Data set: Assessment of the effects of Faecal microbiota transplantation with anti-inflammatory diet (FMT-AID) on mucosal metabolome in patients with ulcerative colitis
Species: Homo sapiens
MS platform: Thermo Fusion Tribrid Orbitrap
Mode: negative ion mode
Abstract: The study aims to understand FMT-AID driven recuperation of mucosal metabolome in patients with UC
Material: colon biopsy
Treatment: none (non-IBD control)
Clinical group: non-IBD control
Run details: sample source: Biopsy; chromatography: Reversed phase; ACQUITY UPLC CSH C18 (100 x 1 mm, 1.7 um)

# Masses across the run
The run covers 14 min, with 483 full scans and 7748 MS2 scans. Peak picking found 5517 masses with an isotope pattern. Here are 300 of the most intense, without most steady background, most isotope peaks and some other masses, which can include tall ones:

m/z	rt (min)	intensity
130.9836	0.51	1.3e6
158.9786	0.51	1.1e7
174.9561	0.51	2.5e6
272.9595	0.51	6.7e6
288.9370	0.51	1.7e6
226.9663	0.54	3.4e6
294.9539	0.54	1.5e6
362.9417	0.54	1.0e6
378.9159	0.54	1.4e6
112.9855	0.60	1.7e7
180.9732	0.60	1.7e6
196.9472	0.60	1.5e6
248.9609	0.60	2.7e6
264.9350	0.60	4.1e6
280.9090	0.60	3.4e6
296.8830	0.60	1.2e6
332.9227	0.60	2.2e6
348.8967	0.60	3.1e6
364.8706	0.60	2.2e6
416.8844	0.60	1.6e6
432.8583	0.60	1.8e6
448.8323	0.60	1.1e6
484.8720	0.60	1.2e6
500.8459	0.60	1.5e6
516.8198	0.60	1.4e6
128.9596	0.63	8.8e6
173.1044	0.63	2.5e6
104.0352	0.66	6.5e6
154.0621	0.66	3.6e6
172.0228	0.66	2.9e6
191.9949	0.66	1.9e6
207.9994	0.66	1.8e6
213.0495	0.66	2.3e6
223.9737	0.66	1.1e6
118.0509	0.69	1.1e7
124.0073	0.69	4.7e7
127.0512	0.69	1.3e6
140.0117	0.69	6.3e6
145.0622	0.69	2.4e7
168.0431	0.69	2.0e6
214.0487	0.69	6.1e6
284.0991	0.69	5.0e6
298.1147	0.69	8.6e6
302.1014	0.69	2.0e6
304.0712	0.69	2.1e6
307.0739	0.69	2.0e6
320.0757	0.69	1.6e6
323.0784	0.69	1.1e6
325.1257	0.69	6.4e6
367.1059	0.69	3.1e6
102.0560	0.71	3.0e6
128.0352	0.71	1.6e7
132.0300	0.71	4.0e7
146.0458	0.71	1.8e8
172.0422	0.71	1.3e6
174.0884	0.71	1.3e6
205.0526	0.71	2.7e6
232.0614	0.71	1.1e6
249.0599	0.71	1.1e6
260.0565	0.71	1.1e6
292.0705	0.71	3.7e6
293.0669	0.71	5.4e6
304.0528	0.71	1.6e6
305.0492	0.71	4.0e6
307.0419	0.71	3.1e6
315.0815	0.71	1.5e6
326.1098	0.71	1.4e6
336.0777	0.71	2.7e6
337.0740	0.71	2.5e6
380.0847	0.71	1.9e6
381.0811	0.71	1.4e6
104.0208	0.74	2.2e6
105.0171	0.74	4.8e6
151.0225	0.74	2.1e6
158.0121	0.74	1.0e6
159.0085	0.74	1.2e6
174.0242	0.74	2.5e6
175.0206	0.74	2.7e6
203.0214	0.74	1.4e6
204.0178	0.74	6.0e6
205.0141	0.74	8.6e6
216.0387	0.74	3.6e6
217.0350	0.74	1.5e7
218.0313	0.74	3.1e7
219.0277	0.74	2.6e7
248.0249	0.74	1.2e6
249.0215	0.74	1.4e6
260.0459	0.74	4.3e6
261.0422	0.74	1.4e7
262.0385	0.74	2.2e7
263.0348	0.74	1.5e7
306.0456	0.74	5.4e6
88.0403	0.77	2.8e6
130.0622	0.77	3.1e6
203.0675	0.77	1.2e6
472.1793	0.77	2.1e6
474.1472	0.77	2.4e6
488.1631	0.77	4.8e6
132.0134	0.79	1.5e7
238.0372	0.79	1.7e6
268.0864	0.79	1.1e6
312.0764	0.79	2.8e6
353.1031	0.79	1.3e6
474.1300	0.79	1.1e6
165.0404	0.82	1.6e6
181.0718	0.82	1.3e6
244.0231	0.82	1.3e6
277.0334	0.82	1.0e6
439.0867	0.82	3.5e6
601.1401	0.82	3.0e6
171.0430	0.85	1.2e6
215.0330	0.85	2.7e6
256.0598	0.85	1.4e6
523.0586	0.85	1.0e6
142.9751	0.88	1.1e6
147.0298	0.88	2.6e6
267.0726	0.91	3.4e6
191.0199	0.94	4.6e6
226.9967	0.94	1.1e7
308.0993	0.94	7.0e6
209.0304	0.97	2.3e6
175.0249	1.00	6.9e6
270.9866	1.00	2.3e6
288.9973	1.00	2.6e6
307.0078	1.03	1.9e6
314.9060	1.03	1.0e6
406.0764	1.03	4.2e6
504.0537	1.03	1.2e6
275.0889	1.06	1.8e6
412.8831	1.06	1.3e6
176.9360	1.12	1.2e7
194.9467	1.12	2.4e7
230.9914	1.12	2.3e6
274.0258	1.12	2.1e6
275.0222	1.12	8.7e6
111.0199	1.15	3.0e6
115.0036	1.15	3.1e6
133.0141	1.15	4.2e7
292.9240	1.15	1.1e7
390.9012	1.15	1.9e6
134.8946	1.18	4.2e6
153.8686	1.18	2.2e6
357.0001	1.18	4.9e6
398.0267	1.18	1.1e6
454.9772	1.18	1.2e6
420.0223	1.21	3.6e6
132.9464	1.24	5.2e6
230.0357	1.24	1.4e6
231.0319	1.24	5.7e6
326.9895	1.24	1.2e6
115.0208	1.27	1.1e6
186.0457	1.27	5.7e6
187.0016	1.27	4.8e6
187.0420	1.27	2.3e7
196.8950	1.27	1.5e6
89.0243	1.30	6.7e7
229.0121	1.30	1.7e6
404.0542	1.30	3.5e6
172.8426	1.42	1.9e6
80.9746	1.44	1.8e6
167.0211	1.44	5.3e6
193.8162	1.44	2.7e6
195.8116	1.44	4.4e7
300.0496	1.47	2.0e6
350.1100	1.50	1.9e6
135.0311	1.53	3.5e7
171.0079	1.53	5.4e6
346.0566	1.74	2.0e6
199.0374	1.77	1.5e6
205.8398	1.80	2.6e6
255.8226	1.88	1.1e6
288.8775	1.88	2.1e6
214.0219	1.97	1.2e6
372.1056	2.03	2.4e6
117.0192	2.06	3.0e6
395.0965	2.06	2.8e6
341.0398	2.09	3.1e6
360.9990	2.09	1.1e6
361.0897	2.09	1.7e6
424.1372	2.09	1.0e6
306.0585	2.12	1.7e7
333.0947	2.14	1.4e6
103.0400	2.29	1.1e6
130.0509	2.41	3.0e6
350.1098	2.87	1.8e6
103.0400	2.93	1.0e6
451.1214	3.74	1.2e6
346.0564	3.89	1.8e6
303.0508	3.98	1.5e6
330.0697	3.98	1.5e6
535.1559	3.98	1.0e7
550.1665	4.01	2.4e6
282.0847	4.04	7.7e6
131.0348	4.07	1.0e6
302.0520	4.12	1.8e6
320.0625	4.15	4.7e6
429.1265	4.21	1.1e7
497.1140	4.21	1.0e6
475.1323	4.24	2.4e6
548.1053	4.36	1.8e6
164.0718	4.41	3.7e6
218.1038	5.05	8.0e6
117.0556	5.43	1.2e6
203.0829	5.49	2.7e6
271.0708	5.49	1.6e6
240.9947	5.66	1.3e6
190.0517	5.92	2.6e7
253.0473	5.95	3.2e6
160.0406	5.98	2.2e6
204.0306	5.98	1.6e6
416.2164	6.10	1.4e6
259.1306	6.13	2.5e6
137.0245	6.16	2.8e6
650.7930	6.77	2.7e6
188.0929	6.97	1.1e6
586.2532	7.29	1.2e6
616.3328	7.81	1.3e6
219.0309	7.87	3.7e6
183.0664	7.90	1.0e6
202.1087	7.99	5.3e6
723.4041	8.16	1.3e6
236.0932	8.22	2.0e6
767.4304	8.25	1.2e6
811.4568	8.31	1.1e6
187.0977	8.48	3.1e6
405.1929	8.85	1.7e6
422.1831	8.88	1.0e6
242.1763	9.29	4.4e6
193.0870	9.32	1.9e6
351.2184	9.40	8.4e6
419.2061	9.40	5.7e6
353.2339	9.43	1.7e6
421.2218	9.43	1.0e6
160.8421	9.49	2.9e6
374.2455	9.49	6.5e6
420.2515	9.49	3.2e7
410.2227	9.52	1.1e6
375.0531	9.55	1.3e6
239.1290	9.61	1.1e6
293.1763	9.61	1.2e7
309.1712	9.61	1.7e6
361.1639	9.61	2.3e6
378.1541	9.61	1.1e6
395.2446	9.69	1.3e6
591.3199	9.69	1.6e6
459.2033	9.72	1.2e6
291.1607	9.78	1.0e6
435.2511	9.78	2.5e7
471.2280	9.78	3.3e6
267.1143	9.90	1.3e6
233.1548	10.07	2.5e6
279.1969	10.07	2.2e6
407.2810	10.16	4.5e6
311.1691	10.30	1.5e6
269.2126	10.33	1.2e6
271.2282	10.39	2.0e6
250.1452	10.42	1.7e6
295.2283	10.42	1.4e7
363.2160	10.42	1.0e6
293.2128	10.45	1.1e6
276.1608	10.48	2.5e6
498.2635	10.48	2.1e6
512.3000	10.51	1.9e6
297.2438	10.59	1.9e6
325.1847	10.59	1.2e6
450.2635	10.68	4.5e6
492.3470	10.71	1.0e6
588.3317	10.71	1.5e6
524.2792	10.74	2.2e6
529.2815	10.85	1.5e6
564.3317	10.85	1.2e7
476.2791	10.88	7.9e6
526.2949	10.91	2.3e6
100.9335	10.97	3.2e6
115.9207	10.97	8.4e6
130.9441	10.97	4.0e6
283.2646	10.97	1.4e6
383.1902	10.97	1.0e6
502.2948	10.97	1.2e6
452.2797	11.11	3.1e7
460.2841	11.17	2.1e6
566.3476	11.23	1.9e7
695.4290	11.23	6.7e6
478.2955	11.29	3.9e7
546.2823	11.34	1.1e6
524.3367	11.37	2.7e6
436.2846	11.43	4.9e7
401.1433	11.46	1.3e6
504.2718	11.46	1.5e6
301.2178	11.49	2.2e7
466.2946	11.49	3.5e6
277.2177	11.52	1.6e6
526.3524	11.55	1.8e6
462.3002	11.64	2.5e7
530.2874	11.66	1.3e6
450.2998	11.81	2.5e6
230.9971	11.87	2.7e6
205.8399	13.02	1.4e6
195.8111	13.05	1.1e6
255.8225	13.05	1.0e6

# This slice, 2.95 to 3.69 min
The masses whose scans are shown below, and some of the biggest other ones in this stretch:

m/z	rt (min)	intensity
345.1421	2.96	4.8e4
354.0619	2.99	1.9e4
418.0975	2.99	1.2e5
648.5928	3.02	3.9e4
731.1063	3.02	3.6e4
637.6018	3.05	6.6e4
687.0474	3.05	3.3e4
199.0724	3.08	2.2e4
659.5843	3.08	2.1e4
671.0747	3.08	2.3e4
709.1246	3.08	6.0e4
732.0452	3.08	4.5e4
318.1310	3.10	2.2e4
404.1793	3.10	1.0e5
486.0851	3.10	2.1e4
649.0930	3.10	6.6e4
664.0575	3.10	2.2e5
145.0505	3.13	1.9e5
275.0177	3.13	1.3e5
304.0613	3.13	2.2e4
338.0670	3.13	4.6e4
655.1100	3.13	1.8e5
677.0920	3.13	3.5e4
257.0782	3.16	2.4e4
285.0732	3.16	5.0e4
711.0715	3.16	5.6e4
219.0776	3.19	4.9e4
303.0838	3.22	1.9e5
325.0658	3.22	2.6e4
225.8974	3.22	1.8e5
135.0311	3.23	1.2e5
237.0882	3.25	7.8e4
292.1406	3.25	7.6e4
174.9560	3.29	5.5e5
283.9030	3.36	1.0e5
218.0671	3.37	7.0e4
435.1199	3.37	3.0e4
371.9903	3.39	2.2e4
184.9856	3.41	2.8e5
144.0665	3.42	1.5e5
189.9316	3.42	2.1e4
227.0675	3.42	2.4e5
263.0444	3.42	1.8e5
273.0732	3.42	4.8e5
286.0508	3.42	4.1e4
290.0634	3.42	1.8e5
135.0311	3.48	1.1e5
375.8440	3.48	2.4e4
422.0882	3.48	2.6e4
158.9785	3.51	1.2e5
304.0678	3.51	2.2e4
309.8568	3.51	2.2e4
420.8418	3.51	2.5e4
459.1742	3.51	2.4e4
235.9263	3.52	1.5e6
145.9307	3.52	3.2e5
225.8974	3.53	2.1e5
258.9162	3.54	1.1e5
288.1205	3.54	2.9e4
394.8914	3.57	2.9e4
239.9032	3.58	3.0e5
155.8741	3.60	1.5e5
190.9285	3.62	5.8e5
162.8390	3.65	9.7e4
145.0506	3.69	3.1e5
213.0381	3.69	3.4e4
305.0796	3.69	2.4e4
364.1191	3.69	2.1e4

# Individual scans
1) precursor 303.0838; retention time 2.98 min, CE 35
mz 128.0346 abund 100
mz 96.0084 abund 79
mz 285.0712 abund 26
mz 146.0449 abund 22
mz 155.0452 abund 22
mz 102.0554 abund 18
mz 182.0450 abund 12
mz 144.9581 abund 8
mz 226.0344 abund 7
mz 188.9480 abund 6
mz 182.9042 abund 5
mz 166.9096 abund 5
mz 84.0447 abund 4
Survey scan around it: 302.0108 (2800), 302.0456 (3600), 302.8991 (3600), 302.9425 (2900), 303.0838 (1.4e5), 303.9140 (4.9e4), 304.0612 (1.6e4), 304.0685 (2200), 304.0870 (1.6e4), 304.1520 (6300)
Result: Level 2: spaglumic acid | C11H16N2O8 | [M-H]- | CC(=O)NC(CC(=O)O)C(=O)NC(CCC(=O)O)C(=O)O Isomers are not excluded.
Fragment ions: 84.0447 = C4H6NO- | 96.0084 = C4H2NO2- | 102.0554 = C4H8NO2- | 128.0346 = C5H6NO3- (loss of C6H9NO5) | 146.0449 = C5H8NO4- (loss of C6H7NO4) | 155.0452 = C6H7N2O3- (loss of C5H8O5) | 182.0450 = C8H8NO4- (loss of C3H7NO4) | 226.0344 = C9H8NO6- (loss of C2H7NO2) | 285.0712 = C11H13N2O7- (loss of H2O)

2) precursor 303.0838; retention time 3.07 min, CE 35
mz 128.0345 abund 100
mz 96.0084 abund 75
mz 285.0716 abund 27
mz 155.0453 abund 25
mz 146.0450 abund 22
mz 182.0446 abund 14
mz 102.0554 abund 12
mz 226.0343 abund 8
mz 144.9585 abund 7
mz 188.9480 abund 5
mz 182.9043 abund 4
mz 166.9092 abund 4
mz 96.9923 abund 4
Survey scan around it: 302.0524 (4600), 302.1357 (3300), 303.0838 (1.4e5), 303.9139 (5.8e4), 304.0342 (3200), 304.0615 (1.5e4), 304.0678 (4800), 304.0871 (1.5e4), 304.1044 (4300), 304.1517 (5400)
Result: [M-H]-, C11H16N2O8, CC(=O)NC(CC(=O)O)C(=O)NC(CCC(=O)O)C(=O)O, spaglumic acid [level 2] Isomers are not excluded.
Fragment ions: 96.0084 = C4H2NO2- | 96.9923 = C4HO3- | 102.0554 = C4H8NO2- | 128.0345 = C5H6NO3- (loss of C6H9NO5) | 146.0450 = C5H8NO4- (loss of C6H7NO4) | 155.0453 = C6H7N2O3- (loss of C5H8O5) | 182.0446 = C8H8NO4- (loss of C3H7NO4) | 226.0343 = C9H8NO6- (loss of C2H7NO2) | 285.0716 = C11H13N2O7- (loss of H2O)

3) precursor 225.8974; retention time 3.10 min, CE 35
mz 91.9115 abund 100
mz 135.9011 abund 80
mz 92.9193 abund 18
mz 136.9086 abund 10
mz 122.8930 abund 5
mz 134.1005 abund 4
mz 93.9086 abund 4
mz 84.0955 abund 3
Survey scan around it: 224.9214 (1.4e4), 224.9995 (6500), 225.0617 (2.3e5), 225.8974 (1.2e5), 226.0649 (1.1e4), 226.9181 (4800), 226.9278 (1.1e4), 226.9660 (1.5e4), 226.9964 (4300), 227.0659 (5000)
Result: Reads as inorganic or metal-containing ion. (p = 0.80)

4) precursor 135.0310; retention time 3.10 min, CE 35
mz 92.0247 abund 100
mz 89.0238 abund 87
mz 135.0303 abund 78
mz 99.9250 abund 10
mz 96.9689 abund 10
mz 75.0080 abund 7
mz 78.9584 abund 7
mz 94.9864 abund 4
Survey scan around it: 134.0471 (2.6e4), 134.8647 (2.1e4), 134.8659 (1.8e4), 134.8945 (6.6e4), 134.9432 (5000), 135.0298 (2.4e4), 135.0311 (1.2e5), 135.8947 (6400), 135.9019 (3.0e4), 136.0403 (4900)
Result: Composition C5H3N4O-; not identified further. (p = 0.99).
Fragment ions: 92.0247 = C4H2N3- (loss of HNCO) | 135.0303 = precursor

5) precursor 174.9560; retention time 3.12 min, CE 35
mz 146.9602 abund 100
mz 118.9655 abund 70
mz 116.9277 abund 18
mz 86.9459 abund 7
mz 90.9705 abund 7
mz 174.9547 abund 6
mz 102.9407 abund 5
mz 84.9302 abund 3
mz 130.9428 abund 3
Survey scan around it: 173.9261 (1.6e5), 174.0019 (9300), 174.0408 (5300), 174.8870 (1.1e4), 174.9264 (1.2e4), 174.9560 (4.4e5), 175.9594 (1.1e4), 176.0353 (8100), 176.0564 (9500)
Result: Likely calcium adduct ion: CaC3H3O6-. (p = 0.89)

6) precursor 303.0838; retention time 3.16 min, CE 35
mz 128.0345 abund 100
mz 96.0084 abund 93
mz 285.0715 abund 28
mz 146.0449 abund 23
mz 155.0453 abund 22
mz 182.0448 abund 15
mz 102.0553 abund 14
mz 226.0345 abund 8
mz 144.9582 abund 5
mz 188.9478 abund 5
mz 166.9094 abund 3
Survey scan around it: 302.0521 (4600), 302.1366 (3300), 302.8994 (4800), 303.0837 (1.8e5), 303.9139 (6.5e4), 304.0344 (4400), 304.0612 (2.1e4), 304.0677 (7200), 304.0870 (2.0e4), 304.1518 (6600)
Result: [M-H]- of spaglumic acid (C11H16N2O8); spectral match. C(=O)(O)C(CCC(=O)O)NC(=O)C(CC(=O)O)NC(C)=O.
Fragment ions: 96.0084 = C4H2NO2- | 102.0553 = C4H8NO2- | 128.0345 = C5H6NO3- (loss of C6H9NO5) | 146.0449 = C5H8NO4- (loss of C6H7NO4) | 155.0453 = C6H7N2O3- (loss of C5H8O5) | 182.0448 = C8H8NO4- (loss of C3H7NO4) | 226.0345 = C9H8NO6- (loss of C2H7NO2) | 285.0715 = C11H13N2O7- (loss of H2O)

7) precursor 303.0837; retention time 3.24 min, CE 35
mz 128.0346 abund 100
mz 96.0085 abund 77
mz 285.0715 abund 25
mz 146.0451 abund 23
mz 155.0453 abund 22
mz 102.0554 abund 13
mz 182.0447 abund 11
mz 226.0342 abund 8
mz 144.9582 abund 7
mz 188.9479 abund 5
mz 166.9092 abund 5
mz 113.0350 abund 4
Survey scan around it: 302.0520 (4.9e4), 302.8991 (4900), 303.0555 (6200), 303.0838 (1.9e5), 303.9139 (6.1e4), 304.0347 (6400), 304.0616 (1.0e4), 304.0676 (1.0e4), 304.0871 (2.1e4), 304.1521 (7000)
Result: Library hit: spaglumic acid; C11H16N2O8; [M-H]-; CC(=O)NC(CC(=O)O)C(=O)NC(CCC(=O)O)C(=O)O.
Fragment ions: 96.0085 = C4H2NO2- | 102.0554 = C4H8NO2- | 113.0350 = C4H5N2O2- (loss of C7H10O6) | 128.0346 = C5H6NO3- (loss of C6H9NO5) | 146.0451 = C5H8NO4- (loss of C6H7NO4) | 155.0453 = C6H7N2O3- (loss of C5H8O5) | 182.0447 = C8H8NO4- (loss of C3H7NO4) | 226.0342 = C9H8NO6- (loss of C2H7NO2) | 285.0715 = C11H13N2O7- (loss of H2O)

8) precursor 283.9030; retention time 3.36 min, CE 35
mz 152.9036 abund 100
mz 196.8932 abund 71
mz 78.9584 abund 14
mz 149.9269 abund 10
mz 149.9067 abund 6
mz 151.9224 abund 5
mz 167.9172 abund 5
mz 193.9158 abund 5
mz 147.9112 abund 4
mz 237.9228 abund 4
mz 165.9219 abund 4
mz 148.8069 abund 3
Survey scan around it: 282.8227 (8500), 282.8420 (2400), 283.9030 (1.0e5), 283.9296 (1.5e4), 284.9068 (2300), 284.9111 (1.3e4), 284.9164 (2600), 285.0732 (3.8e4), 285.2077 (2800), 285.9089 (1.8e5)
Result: Reads as inorganic or metal-containing ion. (p = 0.80)

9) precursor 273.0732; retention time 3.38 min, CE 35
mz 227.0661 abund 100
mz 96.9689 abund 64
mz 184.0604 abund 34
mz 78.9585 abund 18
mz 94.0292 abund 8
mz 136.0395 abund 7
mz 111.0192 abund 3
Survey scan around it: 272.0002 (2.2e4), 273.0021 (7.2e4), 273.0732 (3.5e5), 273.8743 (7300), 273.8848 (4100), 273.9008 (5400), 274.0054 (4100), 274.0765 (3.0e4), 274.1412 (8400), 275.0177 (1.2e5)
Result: Composition C10H13N2O7-; not identified further. (p = 0.99).
Fragment ions: 94.0292 = C5H4NO- (loss of C5H9NO6) | 136.0395 = C7H6NO2- (loss of C3H7NO5) | 184.0604 = C8H10NO4- (loss of C2H3NO3) | 227.0661 = C9H11N2O5- (loss of CH2O2)

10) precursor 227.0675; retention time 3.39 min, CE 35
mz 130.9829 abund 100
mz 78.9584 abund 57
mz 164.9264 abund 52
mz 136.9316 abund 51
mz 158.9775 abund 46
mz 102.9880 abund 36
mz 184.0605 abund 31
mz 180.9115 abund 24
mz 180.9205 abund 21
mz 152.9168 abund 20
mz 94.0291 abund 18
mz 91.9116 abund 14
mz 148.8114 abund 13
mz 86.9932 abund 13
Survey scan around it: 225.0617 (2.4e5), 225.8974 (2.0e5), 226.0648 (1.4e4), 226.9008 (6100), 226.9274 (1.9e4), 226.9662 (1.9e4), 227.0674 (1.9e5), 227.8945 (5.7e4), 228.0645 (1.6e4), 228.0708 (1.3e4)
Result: Appears at about the same time as scan 9, and together they fit one molecule, C9H12N2O5, as [M+HCOO]- there and [M-H]- here. The ion is then C9H11N2O5-.

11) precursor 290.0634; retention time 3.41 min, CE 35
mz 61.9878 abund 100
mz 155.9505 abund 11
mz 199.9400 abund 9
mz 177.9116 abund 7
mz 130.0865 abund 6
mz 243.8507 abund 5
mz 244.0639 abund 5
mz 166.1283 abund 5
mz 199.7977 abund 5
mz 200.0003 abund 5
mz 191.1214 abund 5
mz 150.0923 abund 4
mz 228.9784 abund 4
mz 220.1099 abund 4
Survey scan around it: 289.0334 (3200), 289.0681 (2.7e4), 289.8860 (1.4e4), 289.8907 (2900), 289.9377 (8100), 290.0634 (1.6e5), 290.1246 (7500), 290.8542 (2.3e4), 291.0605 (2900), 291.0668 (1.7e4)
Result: Elutes with scan 9, and together they fit one molecule, C9H12N2O5, as [M+HCOO]- there and [M+NO3]- here. From this scan alone: Tentative formulas, best first: C9H12N3O8-, score 0.57. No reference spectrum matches.

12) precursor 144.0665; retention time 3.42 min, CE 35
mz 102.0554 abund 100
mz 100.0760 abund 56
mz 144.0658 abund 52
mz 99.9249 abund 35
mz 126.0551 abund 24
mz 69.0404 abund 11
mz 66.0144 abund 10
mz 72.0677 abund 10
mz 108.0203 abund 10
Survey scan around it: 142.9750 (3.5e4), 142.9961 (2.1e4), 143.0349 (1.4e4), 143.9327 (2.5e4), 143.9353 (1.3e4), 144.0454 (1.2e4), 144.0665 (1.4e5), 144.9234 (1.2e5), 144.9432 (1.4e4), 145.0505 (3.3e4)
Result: Composition C6H10NO3-; not identified further. (p = 0.99).
Fragment ions: 100.0760 = C5H10NO- (loss of CO2) | 102.0554 = C4H8NO2- (loss of C2H2O) | 126.0551 = C6H8NO2- (loss of H2O) | 144.0658 = precursor
Chance of each structure for C6H11NO3 [M-H]-: 4-acetamidobutanoate, CC(=O)NCCCC(=O)O, p=21% | 2-acetamidobutanoic acid, CCC(NC(C)=O)C(=O)O, p=3% | not listed, p=76%

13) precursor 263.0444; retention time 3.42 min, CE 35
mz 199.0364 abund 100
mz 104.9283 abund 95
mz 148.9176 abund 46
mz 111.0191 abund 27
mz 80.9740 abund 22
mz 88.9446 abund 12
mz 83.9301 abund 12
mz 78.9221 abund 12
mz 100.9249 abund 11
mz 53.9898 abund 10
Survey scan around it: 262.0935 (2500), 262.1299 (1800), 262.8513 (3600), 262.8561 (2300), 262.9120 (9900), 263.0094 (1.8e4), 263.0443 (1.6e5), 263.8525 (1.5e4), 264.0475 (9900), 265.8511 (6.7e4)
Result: Appears at about the same time as scan 9, and the two masses fit one molecule, C9H12N2O5, as [M+HCOO]- there and [M+Cl]- here. That would make the ion C9H12ClN2O5-.

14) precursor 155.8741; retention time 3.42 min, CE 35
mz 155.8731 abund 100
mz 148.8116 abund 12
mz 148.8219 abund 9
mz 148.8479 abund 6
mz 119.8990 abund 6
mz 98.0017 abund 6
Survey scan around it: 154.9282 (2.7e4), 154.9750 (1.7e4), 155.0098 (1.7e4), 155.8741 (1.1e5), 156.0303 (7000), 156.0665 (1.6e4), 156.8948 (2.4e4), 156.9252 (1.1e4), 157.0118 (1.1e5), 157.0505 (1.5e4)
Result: Reads as inorganic or metal-containing ion. (p = 0.65)

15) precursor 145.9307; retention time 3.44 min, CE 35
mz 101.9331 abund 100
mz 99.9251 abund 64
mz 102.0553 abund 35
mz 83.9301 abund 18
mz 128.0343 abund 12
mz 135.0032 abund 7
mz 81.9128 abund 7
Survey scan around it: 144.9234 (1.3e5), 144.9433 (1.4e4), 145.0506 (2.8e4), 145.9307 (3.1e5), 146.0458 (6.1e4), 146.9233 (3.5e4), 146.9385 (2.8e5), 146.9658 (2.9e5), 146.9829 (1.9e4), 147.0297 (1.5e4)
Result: Reads as inorganic or metal-containing ion. (p = 0.80)

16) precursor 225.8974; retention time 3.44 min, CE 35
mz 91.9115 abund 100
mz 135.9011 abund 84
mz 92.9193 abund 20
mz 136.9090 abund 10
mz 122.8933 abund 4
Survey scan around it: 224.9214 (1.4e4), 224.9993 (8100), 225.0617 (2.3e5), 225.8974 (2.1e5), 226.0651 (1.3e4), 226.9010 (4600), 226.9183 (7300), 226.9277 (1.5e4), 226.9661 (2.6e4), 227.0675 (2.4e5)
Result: Reads as inorganic or metal-containing ion. (p = 0.80)

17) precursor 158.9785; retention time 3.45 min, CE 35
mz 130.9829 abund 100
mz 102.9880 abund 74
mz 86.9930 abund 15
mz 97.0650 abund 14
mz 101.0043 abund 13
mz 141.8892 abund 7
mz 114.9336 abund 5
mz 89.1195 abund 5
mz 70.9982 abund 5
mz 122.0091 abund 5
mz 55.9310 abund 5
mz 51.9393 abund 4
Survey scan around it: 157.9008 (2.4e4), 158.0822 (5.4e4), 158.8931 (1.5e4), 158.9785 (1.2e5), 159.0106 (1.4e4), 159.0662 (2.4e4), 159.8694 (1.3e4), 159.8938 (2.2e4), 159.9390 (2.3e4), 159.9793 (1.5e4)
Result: Likely magnesium adduct ion: MgC3H3O6-. (p = 0.86)

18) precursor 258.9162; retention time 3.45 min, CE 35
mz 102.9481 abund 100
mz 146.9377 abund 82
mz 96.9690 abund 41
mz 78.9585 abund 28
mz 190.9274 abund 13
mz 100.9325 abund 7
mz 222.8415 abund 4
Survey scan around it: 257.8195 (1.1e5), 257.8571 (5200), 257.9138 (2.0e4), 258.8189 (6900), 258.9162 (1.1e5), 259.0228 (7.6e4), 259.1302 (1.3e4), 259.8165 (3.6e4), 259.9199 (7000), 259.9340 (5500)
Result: Reads as inorganic or metal-containing ion. (p = 0.80)

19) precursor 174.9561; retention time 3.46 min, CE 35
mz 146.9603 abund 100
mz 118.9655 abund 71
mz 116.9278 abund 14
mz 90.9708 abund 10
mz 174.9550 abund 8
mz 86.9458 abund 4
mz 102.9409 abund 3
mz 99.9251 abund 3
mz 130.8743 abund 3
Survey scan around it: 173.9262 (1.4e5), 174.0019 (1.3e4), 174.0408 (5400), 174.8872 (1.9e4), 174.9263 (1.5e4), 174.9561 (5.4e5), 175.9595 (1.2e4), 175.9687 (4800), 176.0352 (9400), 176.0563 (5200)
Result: Likely calcium adduct ion: CaC3H3O6-. (p = 0.89)

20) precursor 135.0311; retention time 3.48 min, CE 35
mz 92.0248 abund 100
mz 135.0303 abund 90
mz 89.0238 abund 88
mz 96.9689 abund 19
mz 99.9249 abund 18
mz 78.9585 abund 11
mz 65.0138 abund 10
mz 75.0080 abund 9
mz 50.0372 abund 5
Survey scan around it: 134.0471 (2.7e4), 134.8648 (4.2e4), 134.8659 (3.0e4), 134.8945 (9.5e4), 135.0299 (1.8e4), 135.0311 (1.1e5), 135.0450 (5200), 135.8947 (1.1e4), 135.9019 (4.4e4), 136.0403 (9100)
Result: Composition C5H3N4O-; not identified further. The spectrum may be mixed.

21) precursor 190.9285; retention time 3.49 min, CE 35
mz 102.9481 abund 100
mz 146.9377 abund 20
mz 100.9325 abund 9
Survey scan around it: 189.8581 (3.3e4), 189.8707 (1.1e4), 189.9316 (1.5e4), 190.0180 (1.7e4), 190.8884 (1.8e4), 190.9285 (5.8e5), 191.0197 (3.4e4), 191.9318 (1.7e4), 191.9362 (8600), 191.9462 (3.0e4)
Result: Reads as inorganic or metal-containing ion. (p = 0.80)

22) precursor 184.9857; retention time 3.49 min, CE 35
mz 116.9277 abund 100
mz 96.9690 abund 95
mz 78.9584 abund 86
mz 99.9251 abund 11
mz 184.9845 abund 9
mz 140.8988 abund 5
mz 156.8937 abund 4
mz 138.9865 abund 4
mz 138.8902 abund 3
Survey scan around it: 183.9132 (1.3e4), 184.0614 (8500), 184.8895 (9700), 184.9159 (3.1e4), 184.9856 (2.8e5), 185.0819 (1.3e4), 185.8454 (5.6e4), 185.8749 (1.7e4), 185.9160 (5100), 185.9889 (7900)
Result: C3H6O7P-; most likely C3H7O7P as [M-H]-. No structure assigned. (p = 0.99).
Fragment ions: 78.9584 = O3P- (loss of C3H6O4) | 96.9690 = H2O4P- (loss of C3H4O3) | 184.9845 = precursor
Chance of each structure for C3H7O7P [M-H]-: 2-phosphoglyceric acid, O=C(O)C(CO)OP(=O)(O)O, p=34% | 3-phosphoglyceric acid, O=C(O)C(O)COP(=O)(O)O, p=30% | phosphono 2,3-dihydroxypropanoate, O=C(OP(=O)(O)O)C(O)CO, p=4% | not listed, p=32%

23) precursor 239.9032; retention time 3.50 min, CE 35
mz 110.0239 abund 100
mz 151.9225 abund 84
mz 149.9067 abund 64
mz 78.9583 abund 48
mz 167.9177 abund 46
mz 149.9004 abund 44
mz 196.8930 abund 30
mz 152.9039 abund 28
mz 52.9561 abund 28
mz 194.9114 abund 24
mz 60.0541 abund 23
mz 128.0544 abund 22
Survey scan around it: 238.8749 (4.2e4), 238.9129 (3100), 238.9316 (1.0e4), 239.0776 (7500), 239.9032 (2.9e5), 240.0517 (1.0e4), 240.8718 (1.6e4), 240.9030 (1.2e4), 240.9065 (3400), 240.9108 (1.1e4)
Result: Reads as inorganic or metal-containing ion. (p = 0.80)

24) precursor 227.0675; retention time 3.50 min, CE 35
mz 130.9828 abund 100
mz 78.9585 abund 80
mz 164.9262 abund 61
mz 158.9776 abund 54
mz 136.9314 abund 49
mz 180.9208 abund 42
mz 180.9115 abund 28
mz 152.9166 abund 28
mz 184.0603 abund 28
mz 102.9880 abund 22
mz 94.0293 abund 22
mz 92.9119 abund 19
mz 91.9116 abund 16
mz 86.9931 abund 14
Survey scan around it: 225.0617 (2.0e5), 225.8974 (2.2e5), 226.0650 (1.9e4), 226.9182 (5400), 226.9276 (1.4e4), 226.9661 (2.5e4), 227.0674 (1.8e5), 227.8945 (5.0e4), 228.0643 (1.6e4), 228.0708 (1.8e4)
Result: Appears at about the same time as scan 9, and the two masses fit one molecule, C9H12N2O5, as [M+HCOO]- there and [M-H]- here. That would make the ion C9H11N2O5-.

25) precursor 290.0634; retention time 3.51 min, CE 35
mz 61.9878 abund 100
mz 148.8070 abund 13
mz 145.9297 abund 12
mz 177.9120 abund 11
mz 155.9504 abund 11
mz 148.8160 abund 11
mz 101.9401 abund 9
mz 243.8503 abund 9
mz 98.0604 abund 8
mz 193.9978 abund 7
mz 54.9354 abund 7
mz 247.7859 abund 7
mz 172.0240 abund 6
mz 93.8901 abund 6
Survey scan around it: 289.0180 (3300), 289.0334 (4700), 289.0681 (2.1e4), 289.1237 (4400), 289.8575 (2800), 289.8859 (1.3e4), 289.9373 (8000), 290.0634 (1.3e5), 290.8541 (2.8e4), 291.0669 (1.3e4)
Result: Comes out with scan 9, and together they fit one molecule, C9H12N2O5, as [M+HCOO]- there and [M+NO3]- here. From this scan alone: Reads as inorganic or metal-containing ion. (p = 0.65)

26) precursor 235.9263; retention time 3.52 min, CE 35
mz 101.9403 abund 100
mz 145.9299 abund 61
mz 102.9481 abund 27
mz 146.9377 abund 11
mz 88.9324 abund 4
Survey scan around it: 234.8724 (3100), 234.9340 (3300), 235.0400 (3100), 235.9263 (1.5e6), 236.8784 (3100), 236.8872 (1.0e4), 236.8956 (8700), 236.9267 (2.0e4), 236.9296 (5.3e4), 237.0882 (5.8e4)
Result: Reads as inorganic or metal-containing ion. (p = 0.80)

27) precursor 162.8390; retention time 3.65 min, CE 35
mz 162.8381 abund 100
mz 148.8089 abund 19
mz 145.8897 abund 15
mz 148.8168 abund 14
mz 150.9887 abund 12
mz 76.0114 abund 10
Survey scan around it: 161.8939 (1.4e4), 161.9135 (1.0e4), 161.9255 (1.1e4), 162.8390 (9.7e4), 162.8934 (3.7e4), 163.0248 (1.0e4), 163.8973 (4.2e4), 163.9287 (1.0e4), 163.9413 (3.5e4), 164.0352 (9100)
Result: Reads as inorganic or metal-containing ion. (p = 0.65)

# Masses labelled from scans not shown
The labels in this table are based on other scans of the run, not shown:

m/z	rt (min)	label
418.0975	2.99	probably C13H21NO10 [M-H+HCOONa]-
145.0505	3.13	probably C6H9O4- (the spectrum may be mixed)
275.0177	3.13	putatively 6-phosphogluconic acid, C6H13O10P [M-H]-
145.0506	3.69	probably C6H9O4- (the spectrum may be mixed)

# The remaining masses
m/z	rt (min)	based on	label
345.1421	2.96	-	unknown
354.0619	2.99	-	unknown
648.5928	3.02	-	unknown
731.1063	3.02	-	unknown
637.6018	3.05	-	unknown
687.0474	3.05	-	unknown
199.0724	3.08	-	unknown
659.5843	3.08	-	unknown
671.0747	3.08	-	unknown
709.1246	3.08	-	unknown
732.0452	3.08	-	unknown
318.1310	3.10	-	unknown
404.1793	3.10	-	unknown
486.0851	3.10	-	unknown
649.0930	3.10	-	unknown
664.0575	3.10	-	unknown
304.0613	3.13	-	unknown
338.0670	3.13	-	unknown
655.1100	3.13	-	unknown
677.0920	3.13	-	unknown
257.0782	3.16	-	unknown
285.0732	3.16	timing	probably [M-H-H2O]- of the molecule that gives 303.0838 (putatively spaglumic acid)
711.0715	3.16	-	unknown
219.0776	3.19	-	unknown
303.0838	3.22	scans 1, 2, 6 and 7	putatively spaglumic acid, C11H16N2O8 [M-H]-
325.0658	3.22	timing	probably [M+Na-2H]- of the molecule that gives 303.0838 (putatively spaglumic acid)
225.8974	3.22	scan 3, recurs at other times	probably an inorganic or metal-containing ion (perhaps background, or a peak's tail)
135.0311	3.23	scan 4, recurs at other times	C5H3N4O- (perhaps background, or a peak's tail)
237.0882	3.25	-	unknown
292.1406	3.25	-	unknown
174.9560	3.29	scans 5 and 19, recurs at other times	probably a calcium adduct ion (perhaps background, or a peak's tail)
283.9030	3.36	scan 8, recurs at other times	probably an inorganic or metal-containing ion (perhaps background, or a peak's tail)
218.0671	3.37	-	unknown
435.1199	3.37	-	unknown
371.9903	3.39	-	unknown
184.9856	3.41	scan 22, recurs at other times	probably C3H7O7P [M-H]- (perhaps background, or a peak's tail)
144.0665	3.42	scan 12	C6H10NO3-
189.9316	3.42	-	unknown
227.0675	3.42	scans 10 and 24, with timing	probably [M-H]- of the molecule that gives 273.0732 (C9H12N2O5)
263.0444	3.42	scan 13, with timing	probably [M+Cl]- of the molecule that gives 273.0732 (C9H12N2O5)
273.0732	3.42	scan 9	C10H13N2O7-, which with 227.0675, 263.0444 and 290.0634 fits [M+HCOO]- of C9H12N2O5
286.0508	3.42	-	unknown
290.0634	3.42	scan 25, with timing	probably [M+NO3]- of the molecule that gives 273.0732 (C9H12N2O5)
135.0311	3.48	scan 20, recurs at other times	probably C5H3N4O- (the spectrum may be mixed) (perhaps background, or a peak's tail)
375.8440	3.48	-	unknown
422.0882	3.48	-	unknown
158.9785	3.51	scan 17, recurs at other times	probably a magnesium adduct ion (perhaps background, or a peak's tail)
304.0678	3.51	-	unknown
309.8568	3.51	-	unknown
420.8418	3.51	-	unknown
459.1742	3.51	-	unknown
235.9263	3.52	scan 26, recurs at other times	probably an inorganic or metal-containing ion (perhaps background, or a peak's tail)
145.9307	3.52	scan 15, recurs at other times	probably an inorganic or metal-containing ion (perhaps background, or a peak's tail)
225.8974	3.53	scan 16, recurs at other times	probably an inorganic or metal-containing ion (perhaps background, or a peak's tail)
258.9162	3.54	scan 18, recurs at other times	probably an inorganic or metal-containing ion (perhaps background, or a peak's tail)
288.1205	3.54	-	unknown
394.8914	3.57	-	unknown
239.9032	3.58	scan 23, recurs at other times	probably an inorganic or metal-containing ion (perhaps background, or a peak's tail)
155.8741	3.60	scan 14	probably an inorganic or metal-containing ion
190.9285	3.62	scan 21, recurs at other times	probably an inorganic or metal-containing ion (perhaps background, or a peak's tail)
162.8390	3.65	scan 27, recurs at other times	probably an inorganic or metal-containing ion (perhaps background, or a peak's tail)
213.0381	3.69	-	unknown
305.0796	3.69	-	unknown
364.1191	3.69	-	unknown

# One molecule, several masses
- At 3.22 min, 3 masses probably come from one molecule, putatively spaglumic acid (C11H16N2O8): 303.0838 [M-H]-, 325.0658 [M+Na-2H]- and 285.0732 [M-H-H2O]-.
- At 3.42 min, 4 masses probably come from one molecule, C9H12N2O5: 273.0732 [M+HCOO]-, 227.0675 [M-H]-, 263.0444 [M+Cl]- and 290.0634 [M+NO3]-.